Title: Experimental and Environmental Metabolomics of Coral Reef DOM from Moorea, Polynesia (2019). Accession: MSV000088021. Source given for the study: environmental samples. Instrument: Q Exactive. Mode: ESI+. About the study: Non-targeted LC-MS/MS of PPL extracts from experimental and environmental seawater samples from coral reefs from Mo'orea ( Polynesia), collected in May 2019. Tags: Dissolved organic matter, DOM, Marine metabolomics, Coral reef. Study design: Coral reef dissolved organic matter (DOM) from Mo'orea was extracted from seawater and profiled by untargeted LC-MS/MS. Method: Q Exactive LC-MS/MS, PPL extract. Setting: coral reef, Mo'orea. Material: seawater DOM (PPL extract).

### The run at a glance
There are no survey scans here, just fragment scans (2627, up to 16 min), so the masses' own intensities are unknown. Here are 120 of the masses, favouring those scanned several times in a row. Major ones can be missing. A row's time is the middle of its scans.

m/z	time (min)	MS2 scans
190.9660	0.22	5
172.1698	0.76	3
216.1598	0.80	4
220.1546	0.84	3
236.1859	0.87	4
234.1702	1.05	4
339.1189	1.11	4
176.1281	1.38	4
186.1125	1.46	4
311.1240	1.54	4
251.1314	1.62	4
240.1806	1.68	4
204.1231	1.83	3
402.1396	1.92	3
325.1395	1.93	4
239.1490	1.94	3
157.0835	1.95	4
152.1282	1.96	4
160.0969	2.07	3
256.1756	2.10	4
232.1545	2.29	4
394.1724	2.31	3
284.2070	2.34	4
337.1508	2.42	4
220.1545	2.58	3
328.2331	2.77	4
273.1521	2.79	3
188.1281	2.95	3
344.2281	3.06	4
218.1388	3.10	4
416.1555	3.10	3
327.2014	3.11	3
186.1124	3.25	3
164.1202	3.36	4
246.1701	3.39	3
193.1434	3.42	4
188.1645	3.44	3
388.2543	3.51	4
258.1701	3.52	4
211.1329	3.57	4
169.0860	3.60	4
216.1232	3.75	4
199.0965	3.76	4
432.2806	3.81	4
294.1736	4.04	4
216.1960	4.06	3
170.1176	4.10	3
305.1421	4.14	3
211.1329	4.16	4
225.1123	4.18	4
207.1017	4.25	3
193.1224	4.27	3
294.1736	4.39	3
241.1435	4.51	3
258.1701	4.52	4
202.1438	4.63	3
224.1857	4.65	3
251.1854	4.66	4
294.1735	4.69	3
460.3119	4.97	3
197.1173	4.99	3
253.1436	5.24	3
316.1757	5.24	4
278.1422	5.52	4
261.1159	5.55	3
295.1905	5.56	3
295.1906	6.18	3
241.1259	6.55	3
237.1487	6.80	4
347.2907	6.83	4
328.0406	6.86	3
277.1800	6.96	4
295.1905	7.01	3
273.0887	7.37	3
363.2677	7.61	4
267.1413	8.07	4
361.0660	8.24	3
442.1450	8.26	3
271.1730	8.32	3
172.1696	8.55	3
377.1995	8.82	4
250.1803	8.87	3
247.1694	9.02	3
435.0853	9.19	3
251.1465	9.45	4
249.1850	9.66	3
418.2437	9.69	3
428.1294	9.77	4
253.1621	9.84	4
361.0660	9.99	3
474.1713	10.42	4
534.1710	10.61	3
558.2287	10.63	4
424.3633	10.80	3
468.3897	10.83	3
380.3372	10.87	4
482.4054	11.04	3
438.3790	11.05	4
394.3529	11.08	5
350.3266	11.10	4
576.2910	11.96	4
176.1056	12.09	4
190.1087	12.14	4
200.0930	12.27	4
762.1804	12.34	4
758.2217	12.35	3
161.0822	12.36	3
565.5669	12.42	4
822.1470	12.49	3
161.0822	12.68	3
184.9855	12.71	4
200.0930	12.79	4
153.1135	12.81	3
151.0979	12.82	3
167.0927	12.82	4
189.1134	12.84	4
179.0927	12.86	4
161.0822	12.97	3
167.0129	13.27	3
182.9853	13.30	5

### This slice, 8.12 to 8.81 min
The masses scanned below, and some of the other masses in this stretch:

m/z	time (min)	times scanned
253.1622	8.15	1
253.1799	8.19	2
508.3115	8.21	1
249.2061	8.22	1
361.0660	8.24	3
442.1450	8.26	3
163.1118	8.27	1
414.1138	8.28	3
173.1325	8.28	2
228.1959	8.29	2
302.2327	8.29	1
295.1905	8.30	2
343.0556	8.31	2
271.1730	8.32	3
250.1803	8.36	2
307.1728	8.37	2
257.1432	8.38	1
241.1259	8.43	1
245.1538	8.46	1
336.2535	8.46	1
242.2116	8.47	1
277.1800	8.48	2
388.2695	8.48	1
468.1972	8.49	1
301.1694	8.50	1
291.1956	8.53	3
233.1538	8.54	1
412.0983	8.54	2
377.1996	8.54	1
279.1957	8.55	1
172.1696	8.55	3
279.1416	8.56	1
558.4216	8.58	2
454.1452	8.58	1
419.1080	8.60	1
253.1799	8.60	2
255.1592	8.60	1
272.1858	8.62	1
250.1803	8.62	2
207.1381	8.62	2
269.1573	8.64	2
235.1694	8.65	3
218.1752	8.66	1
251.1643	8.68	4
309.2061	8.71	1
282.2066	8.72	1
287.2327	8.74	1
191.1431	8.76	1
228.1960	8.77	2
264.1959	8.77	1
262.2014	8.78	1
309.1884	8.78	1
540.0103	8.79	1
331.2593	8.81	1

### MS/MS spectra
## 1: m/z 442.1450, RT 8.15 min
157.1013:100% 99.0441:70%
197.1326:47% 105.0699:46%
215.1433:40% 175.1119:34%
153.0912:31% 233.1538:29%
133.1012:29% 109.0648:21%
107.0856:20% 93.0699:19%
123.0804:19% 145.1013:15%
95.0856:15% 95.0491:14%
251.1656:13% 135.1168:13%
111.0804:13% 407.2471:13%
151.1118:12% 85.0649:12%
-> Tentative formulas, best first: C27H21FNO4+, score 0.54. If right, neutral C27H20FNO4, [M+H]+. Assuming C27H21FNO4+: fragments: 157.1013 C12H13+, 153.0912 C9H13O2+, 145.1013 C11H13+, 133.1012 C10H13+, 111.0804 C7H11O+, 109.0648 C7H9O+, 107.0856 C8H11+, 105.0699 C8H9+, 99.0441 C5H7O2+, 95.0856 C7H11+, 95.0491 C6H7O+, 93.0699 C7H9+, 85.0649 C5H9O+. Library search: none.

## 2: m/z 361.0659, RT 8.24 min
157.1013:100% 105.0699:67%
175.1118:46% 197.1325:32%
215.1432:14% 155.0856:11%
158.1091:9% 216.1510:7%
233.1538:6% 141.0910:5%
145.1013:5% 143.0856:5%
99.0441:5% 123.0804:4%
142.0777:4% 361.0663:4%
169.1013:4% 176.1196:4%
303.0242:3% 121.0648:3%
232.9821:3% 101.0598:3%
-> Fragments with one fitting formula: 157.1013 C12H13+, 155.0856 C12H11+, 145.1013 C11H13+, 143.0856 C11H11+, 141.0910 C8H13O2+, 105.0699 C8H9+, 99.0441 C5H7O2+. Tentative formulas, best first: C16H18BrN4O+, score 0.40; C19H18ClO3S+, score 0.09. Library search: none.

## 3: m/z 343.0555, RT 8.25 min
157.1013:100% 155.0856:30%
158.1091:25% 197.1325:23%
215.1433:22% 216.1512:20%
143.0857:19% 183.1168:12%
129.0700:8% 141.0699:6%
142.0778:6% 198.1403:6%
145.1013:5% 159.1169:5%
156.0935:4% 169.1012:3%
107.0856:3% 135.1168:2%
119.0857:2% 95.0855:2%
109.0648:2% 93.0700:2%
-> Tentative formulas, best first: C19H16ClO2S+, score 0.53. If right, neutral C19H15ClO2S, [M+H]+. Assuming C19H16ClO2S+: fragments: 157.1013 C12H13+, 155.0856 C12H11+, 145.1013 C11H13+, 143.0857 C11H11+, 141.0699 C11H9+, 129.0700 C10H9+. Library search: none.

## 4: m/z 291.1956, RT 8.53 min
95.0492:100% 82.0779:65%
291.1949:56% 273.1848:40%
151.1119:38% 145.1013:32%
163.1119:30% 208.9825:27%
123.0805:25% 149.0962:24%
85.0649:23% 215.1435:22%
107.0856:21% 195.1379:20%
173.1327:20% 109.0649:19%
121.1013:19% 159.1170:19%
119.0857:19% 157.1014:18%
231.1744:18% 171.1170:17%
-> The ion is C18H27O3+.
Annotated peaks: 85.0649 C5H9O+ | 95.0492 C6H7O+ | 107.0856 C8H11+ | 109.0649 C7H9O+ | 119.0857 C9H11+ | 145.1013 C11H13+ | 149.0962 C10H13O+ | 151.1119 C10H15O+ | 157.1014 C12H13+ | 159.1170 C12H15+ | 163.1119 C11H15O+ | 171.1170 C13H15+ | 173.1327 C13H17+ | 195.1379 C12H19O2+ loss of C6H8O | 215.1435 C15H19O+ loss of C3H8O2 | 231.1744 C16H23O+ loss of C2H4O2 | 273.1848 C18H25O2+ loss of H2O | 291.1949 C18H27O3+ (precursor)

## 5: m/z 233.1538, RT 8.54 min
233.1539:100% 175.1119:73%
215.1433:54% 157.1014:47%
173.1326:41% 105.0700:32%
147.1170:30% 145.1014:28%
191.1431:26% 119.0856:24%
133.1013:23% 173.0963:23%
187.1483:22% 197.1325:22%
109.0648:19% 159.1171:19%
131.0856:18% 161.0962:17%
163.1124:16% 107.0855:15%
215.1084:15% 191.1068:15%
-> The ion is C15H21O2+.
Annotated peaks: 105.0700 C8H9+ | 107.0855 C8H11+ | 109.0648 C7H9O+ | 119.0856 C9H11+ | 131.0856 C10H11+ | 133.1013 C10H13+ | 145.1014 C11H13+ loss of C4H8O2 | 147.1170 C11H15+ loss of C4H6O2 | 157.1014 C12H13+ loss of C3H8O2 | 159.1171 C12H15+ loss of C3H6O2 | 161.0962 C11H13O+ loss of C4H8O | 163.1124 C11H15O+ loss of C4H6O | 173.0963 C12H13O+ loss of C3H8O | 173.1326 C13H17+ loss of C2H4O2 | 175.1119 C12H15O+ loss of C3H6O | 187.1483 C14H19+ loss of CH2O2 | 191.1068 C12H15O2+ loss of C3H6 | 191.1431 C13H19O+ loss of C2H2O | 197.1325 C15H17+ loss of 2 H2O | 215.1433 C15H19O+ loss of H2O | 233.1539 C15H21O2+ (precursor)

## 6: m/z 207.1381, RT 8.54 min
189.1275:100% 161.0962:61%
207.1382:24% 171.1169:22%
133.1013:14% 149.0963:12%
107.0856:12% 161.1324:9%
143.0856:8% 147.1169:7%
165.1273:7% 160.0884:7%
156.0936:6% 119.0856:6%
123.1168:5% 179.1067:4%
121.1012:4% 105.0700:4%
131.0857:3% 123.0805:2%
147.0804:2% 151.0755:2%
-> The ion is C13H19O2+.
Annotated peaks: 105.0700 C8H9+ | 107.0856 C8H11+ | 119.0856 C9H11+ loss of C4H8O2 | 123.1168 C9H15+ loss of C4H4O2 | 133.1013 C10H13+ loss of C3H6O2 | 143.0856 C11H11+ | 147.1169 C11H15+ loss of C2H4O2 | 149.0963 C10H13O+ loss of C3H6O | 161.0962 C11H13O+ loss of C2H6O | 161.1324 C12H17+ loss of CH2O2 | 165.1273 C11H17O+ loss of C2H2O | 171.1169 C13H15+ loss of 2 H2O | 179.1067 C11H15O2+ loss of C2H4 | 189.1275 C13H17O+ loss of H2O | 207.1382 C13H19O2+ (precursor)

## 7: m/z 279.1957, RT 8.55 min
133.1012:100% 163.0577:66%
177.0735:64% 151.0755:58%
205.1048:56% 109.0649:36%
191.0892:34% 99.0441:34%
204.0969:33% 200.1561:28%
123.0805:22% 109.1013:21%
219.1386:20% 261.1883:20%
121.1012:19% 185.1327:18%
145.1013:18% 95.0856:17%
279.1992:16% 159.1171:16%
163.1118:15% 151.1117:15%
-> The ion is C17H27O3+.
Annotated peaks: 95.0856 C7H11+ | 99.0441 C5H7O2+ | 109.0649 C7H9O+ | 109.1013 C8H13+ | 133.1012 C10H13+ | 145.1013 C11H13+ | 151.0755 C9H11O2+ | 151.1117 C10H15O+ | 159.1171 C12H15+ | 163.1118 C11H15O+ | 185.1327 C14H17+ | 200.1561 C15H20+• | 219.1386 C14H19O2+ loss of C3H8O

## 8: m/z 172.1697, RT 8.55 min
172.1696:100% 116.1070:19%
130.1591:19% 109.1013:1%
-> Ion C10H22NO+, likely [M+H]+ of C10H21NO; structure open. Class: Carboxylic acids and derivatives.
Structure candidates for C10H21NO [M+H]+, most likely first: N,N-Dibutylacetamide, CCCCN(CCCC)C(C)=O: 0.17 | none of these: 0.83
Annotated peaks: 116.1070 C6H14NO+ loss of C4H8 | 130.1591 C8H20N+ loss of C2H2O | 172.1696 C10H22NO+ (precursor)

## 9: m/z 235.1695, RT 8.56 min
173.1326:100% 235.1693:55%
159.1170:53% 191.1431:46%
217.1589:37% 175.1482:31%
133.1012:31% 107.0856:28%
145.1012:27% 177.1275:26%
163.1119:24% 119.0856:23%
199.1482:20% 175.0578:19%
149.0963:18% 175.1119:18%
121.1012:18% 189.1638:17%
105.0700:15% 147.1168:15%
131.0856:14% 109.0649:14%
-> The ion is C15H23O2+.
Annotated peaks: 105.0700 C8H9+ | 107.0856 C8H11+ | 109.0649 C7H9O+ | 119.0856 C9H11+ | 131.0856 C10H11+ | 133.1012 C10H13+ | 145.1012 C11H13+ loss of C4H10O2 | 147.1168 C11H15+ loss of C4H8O2 | 149.0963 C10H13O+ loss of C5H10O | 159.1170 C12H15+ loss of C3H8O2 | 163.1119 C11H15O+ loss of C4H8O | 173.1326 C13H17+ loss of C2H6O2 | 175.1119 C12H15O+ loss of C3H8O | 175.1482 C13H19+ loss of C2H4O2 | 177.1275 C12H17O+ loss of C3H6O | 189.1638 C14H21+ loss of CH2O2 | 191.1431 C13H19O+ loss of C2H4O | 199.1482 C15H19+ loss of 2 H2O | 217.1589 C15H21O+ loss of H2O | 235.1693 C15H23O2+ (precursor)

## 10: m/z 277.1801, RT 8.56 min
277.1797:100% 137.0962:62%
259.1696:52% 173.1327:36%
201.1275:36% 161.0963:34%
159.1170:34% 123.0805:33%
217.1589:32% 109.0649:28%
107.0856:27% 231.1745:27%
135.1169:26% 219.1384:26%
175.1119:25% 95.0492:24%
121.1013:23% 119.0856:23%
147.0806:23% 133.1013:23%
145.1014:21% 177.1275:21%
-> The ion is C17H25O3+.
Annotated peaks: 95.0492 C6H7O+ | 107.0856 C8H11+ | 109.0649 C7H9O+ | 119.0856 C9H11+ | 133.1013 C10H13+ | 135.1169 C10H15+ | 137.0962 C9H13O+ | 145.1014 C11H13+ | 147.0806 C10H11O+ | 159.1170 C12H15+ | 161.0963 C11H13O+ | 173.1327 C13H17+ | 175.1119 C12H15O+ | 177.1275 C12H17O+ | 201.1275 C14H17O+ loss of C3H8O2 | 217.1589 C15H21O+ loss of C2H4O2 | 219.1384 C14H19O2+ loss of C3H6O | 231.1745 C16H23O+ loss of CH2O2 | 259.1696 C17H23O2+ loss of H2O | 277.1797 C17H25O3+ (precursor)

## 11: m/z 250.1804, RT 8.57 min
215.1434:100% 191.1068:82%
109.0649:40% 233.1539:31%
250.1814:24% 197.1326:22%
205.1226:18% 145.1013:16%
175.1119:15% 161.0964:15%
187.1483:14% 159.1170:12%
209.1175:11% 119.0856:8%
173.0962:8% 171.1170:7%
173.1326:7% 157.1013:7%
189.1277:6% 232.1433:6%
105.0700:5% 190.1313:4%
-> The ion is C15H24NO2+.
Annotated peaks: 105.0700 C8H9+ | 109.0649 C7H9O+ | 119.0856 C9H11+ | 145.1013 C11H13+ | 157.1013 C12H13+ | 159.1170 C12H15+ loss of C3H9NO2 | 161.0964 C11H13O+ loss of C4H11NO | 171.1170 C13H15+ | 173.0962 C12H13O+ | 173.1326 C13H17+ loss of C2H7NO2 | 175.1119 C12H15O+ loss of C3H9NO | 187.1483 C14H19+ loss of CH5NO2 | 189.1277 C13H17O+ loss of C2H7NO | 191.1068 C12H15O2+ loss of C3H9N | 197.1326 C15H17+ loss of 2 H2O + NH3 | 205.1226 C13H17O2+ loss of C2H7N | 215.1434 C15H19O+ loss of H2O + NH3 | 233.1539 C15H21O2+ loss of NH3 | 250.1814 C15H24NO2+ (precursor)

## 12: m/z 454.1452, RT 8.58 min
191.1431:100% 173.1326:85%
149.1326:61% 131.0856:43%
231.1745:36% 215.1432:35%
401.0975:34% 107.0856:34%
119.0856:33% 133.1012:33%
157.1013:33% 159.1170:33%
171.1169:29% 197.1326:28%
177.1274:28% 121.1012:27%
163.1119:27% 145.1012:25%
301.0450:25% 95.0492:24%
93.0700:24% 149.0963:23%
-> Fragments with one fitting formula: 173.1326 C13H17+, 171.1169 C13H15+, 163.1119 C11H15O+, 159.1170 C12H15+, 157.1013 C12H13+, 149.1326 C11H17+, 149.0963 C10H13O+, 145.1012 C11H13+, 133.1012 C10H13+, 131.0856 C10H11+, 119.0856 C9H11+, 107.0856 C8H11+, 95.0492 C6H7O+, 93.0700 C7H9+. Tentative formulas, best first: C19H24N3O10+, score 0.11. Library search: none.

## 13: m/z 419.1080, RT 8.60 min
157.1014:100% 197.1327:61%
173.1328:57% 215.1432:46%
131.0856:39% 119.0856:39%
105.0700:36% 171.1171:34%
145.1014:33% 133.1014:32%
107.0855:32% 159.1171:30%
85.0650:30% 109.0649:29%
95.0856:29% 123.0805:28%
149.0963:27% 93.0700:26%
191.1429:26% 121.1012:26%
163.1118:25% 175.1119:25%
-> Fragments with one fitting formula: 173.1328 C13H17+, 171.1171 C13H15+, 163.1118 C11H15O+, 159.1171 C12H15+, 157.1014 C12H13+, 149.0963 C10H13O+, 145.1014 C11H13+, 133.1014 C10H13+, 131.0856 C10H11+, 119.0856 C9H11+, 109.0649 C7H9O+, 107.0855 C8H11+, 105.0700 C8H9+, 95.0856 C7H11+, 93.0700 C7H9+, 85.0650 C5H9O+. Tentative formulas, best first: C15H25NaO10P+, score 0.31; C19H19N2O9+, score 0.17; C19H24BrN4O2+, score 0.11. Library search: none.

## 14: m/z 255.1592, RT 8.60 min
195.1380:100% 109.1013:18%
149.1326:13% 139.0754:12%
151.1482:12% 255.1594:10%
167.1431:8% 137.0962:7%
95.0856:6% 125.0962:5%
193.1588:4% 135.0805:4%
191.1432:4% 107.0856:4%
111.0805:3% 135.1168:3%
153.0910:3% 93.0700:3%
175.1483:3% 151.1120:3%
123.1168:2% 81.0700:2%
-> The ion is C14H23O4+.
Annotated peaks: 95.0856 C7H11+ | 109.1013 C8H13+ | 125.0962 C8H13O+ | 135.0805 C9H11O+ | 137.0962 C9H13O+ | 139.0754 C8H11O2+ | 149.1326 C11H17+ | 151.1482 C11H19+ | 167.1431 C11H19O+ loss of C3H4O3 | 193.1588 C13H21O+ loss of CH2O3 | 195.1380 C12H19O2+ loss of C2H4O2 | 255.1594 C14H23O4+ (precursor)

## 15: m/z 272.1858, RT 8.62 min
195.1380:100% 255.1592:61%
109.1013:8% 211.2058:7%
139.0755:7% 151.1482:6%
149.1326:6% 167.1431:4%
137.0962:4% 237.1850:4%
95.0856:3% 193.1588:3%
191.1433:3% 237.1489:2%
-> The ion is C14H26NO4+.
Annotated peaks: 109.1013 C8H13+ | 139.0755 C8H11O2+ | 149.1326 C11H17+ | 151.1482 C11H19+ | 195.1380 C12H19O2+ loss of C2H7NO2 | 255.1592 C14H23O4+ loss of NH3

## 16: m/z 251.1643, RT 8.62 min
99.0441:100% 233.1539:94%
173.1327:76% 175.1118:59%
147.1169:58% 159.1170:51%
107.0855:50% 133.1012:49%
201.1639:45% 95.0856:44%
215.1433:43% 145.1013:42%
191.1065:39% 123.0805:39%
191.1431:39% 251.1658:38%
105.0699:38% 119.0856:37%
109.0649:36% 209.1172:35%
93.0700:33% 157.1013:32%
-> The ion is C15H23O3+.
Annotated peaks: 93.0700 C7H9+ | 95.0856 C7H11+ | 99.0441 C5H7O2+ | 105.0699 C8H9+ | 107.0855 C8H11+ | 109.0649 C7H9O+ | 119.0856 C9H11+ | 133.1012 C10H13+ | 145.1013 C11H13+ | 147.1169 C11H15+ | 157.1013 C12H13+ | 159.1170 C12H15+ loss of C3H8O3 | 173.1327 C13H17+ loss of C2H6O3 | 175.1118 C12H15O+ loss of C3H8O2 | 191.1065 C12H15O2+ loss of C3H8O | 191.1431 C13H19O+ loss of C2H4O2 | 209.1172 C12H17O3+ loss of C3H6 | 215.1433 C15H19O+ loss of 2 H2O | 233.1539 C15H21O2+ loss of H2O | 251.1658 C15H23O3+ (precursor)

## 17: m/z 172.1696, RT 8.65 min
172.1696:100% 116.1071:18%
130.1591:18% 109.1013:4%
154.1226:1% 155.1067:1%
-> Ion C10H22NO+, likely [M+H]+ of C10H21NO; structure open.
Structure candidates for C10H21NO [M+H]+, most likely first: N,N-Dibutylacetamide, CCCCN(CCCC)C(C)=O: 0.17 | none of these: 0.83
Annotated peaks: 109.1013 C8H13+ | 116.1071 C6H14NO+ loss of C4H8 | 130.1591 C8H20N+ loss of C2H2O | 172.1696 C10H22NO+ (precursor)

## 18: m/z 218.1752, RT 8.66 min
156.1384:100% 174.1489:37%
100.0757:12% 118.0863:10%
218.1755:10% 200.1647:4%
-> The ion is C11H24NO3+.
Annotated peaks: 100.0757 C5H10NO+ | 118.0863 C5H12NO2+ | 156.1384 C9H18NO+ loss of C2H6O2 | 174.1489 C9H20NO2+ loss of C2H4O | 200.1647 C11H22NO2+ loss of H2O | 218.1755 C11H24NO3+ (precursor)

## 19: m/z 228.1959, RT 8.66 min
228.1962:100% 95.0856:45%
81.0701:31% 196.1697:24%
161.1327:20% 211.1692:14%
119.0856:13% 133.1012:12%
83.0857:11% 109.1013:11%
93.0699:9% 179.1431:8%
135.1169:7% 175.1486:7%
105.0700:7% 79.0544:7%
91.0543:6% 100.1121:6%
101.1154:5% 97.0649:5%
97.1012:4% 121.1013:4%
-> Ion C13H26NO2+, likely [M+H]+ of C13H25NO2; structure open.
Annotated peaks: 79.0544 C6H7+ | 81.0701 C6H9+ | 83.0857 C6H11+ | 91.0543 C7H7+ | 93.0699 C7H9+ | 95.0856 C7H11+ | 97.0649 C6H9O+ | 97.1012 C7H13+ | 100.1121 C6H14N+ | 105.0700 C8H9+ | 109.1013 C8H13+ | 119.0856 C9H11+ | 133.1012 C10H13+ | 135.1169 C10H15+ | 161.1327 C12H17+ | 175.1486 C13H19+ loss of 2 H2O + NH3 | 179.1431 C12H19O+ | 196.1697 C12H22NO+ loss of CH4O | 211.1692 C13H23O2+ loss of NH3 | 228.1962 C13H26NO2+ (precursor)

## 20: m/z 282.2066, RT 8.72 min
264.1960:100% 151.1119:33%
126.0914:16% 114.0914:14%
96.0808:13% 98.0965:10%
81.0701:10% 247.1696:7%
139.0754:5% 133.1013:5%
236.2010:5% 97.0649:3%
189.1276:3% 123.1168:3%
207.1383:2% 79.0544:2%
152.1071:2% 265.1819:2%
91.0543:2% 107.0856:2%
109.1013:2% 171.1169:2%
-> The ion is C16H28NO3+.
Annotated peaks: 81.0701 C6H9+ | 96.0808 C6H10N+ | 98.0965 C6H12N+ | 114.0914 C6H12NO+ | 126.0914 C7H12NO+ | 133.1013 C10H13+ | 139.0754 C8H11O2+ | 151.1119 C10H15O+ | 236.2010 C15H26NO+ loss of CH2O2 | 247.1696 C16H23O2+ loss of H2O + NH3 | 264.1960 C16H26NO2+ loss of H2O

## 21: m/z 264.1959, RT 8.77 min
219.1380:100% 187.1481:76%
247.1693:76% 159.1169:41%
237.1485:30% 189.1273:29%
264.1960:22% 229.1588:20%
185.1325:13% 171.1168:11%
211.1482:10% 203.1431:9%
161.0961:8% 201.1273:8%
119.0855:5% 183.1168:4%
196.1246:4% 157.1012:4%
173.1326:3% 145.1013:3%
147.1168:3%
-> The ion is C16H26NO2+.
Annotated peaks: 119.0855 C9H11+ | 159.1169 C12H15+ | 161.0961 C11H13O+ | 171.1168 C13H15+ | 183.1168 C14H15+ | 185.1325 C14H17+ | 187.1481 C14H19+ loss of C2H7NO2 | 189.1273 C13H17O+ loss of C3H9NO | 201.1273 C14H17O+ | 203.1431 C14H19O+ loss of C2H7NO | 211.1482 C16H19+ loss of 2 H2O + NH3 | 219.1380 C14H19O2+ loss of C2H7N | 229.1588 C16H21O+ loss of H2O + NH3 | 247.1693 C16H23O2+ loss of NH3 | 264.1960 C16H26NO2+ (precursor)

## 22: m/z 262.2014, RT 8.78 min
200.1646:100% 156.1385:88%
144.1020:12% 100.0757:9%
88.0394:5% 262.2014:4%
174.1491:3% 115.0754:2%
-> The ion is C13H28NO4+.
Annotated peaks: 88.0394 C3H6NO2+ | 100.0757 C5H10NO+ | 144.1020 C7H14NO2+ | 156.1385 C9H18NO+ | 200.1646 C11H22NO2+ loss of C2H6O2 | 262.2014 C13H28NO4+ (precursor)

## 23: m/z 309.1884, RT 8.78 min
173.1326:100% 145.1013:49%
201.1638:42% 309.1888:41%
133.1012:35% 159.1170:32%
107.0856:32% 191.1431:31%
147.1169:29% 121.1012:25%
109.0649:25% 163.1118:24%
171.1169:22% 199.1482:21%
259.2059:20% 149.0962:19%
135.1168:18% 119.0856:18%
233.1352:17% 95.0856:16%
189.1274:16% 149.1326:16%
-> Fragments with one fitting formula: 173.1326 C13H17+, 163.1118 C11H15O+, 159.1170 C12H15+, 149.1326 C11H17+, 149.0962 C10H13O+, 147.1169 C11H15+, 145.1013 C11H13+, 135.1168 C10H15+, 133.1012 C10H13+, 119.0856 C9H11+, 109.0649 C7H9O+, 107.0856 C8H11+, 95.0856 C7H11+. Tentative formulas, best first: C18H29O2S+, score 0.39. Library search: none.

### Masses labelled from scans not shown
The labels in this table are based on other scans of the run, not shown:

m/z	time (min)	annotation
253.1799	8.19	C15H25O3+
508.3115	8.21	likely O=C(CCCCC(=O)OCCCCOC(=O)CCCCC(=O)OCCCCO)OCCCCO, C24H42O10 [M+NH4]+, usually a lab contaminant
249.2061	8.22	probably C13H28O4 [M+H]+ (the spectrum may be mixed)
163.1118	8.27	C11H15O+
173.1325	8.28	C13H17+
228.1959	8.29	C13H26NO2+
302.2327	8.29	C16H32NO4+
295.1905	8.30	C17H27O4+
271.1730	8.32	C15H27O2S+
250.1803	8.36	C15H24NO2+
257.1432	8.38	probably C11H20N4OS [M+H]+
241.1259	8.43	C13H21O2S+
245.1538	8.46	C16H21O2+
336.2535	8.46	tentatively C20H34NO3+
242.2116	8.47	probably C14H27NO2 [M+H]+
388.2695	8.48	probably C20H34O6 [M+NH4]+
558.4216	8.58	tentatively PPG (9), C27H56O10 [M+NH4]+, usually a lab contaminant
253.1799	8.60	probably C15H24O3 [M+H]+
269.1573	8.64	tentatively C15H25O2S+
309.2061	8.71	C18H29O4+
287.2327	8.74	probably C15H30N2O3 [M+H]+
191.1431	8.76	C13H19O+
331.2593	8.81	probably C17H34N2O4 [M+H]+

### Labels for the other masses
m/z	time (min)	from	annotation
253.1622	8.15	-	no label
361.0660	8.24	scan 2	no label
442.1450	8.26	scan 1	no label
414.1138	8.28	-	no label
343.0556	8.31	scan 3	no label
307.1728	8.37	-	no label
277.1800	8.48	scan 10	C17H25O3+
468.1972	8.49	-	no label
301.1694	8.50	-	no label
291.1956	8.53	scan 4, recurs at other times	C18H27O3+ (perhaps background, or a peak's tail)
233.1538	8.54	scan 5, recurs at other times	C15H21O2+ (perhaps background, or a peak's tail)
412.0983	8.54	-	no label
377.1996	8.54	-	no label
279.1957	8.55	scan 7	C17H27O3+
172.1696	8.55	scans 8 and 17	probably C10H21NO [M+H]+
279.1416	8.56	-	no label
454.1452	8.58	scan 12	no label
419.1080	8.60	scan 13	no label
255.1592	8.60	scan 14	C14H23O4+
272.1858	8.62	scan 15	C14H26NO4+
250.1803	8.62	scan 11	C15H24NO2+
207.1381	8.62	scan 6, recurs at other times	C13H19O2+ (perhaps background, or a peak's tail)
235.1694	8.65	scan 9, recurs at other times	C15H23O2+ (perhaps background, or a peak's tail)
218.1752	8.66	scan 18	C11H24NO3+
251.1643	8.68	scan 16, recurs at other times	C15H23O3+ (perhaps background, or a peak's tail)
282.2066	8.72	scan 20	C16H28NO3+
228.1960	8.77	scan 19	probably C13H25NO2 [M+H]+
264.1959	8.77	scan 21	C16H26NO2+
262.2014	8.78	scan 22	C13H28NO4+
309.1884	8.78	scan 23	no label
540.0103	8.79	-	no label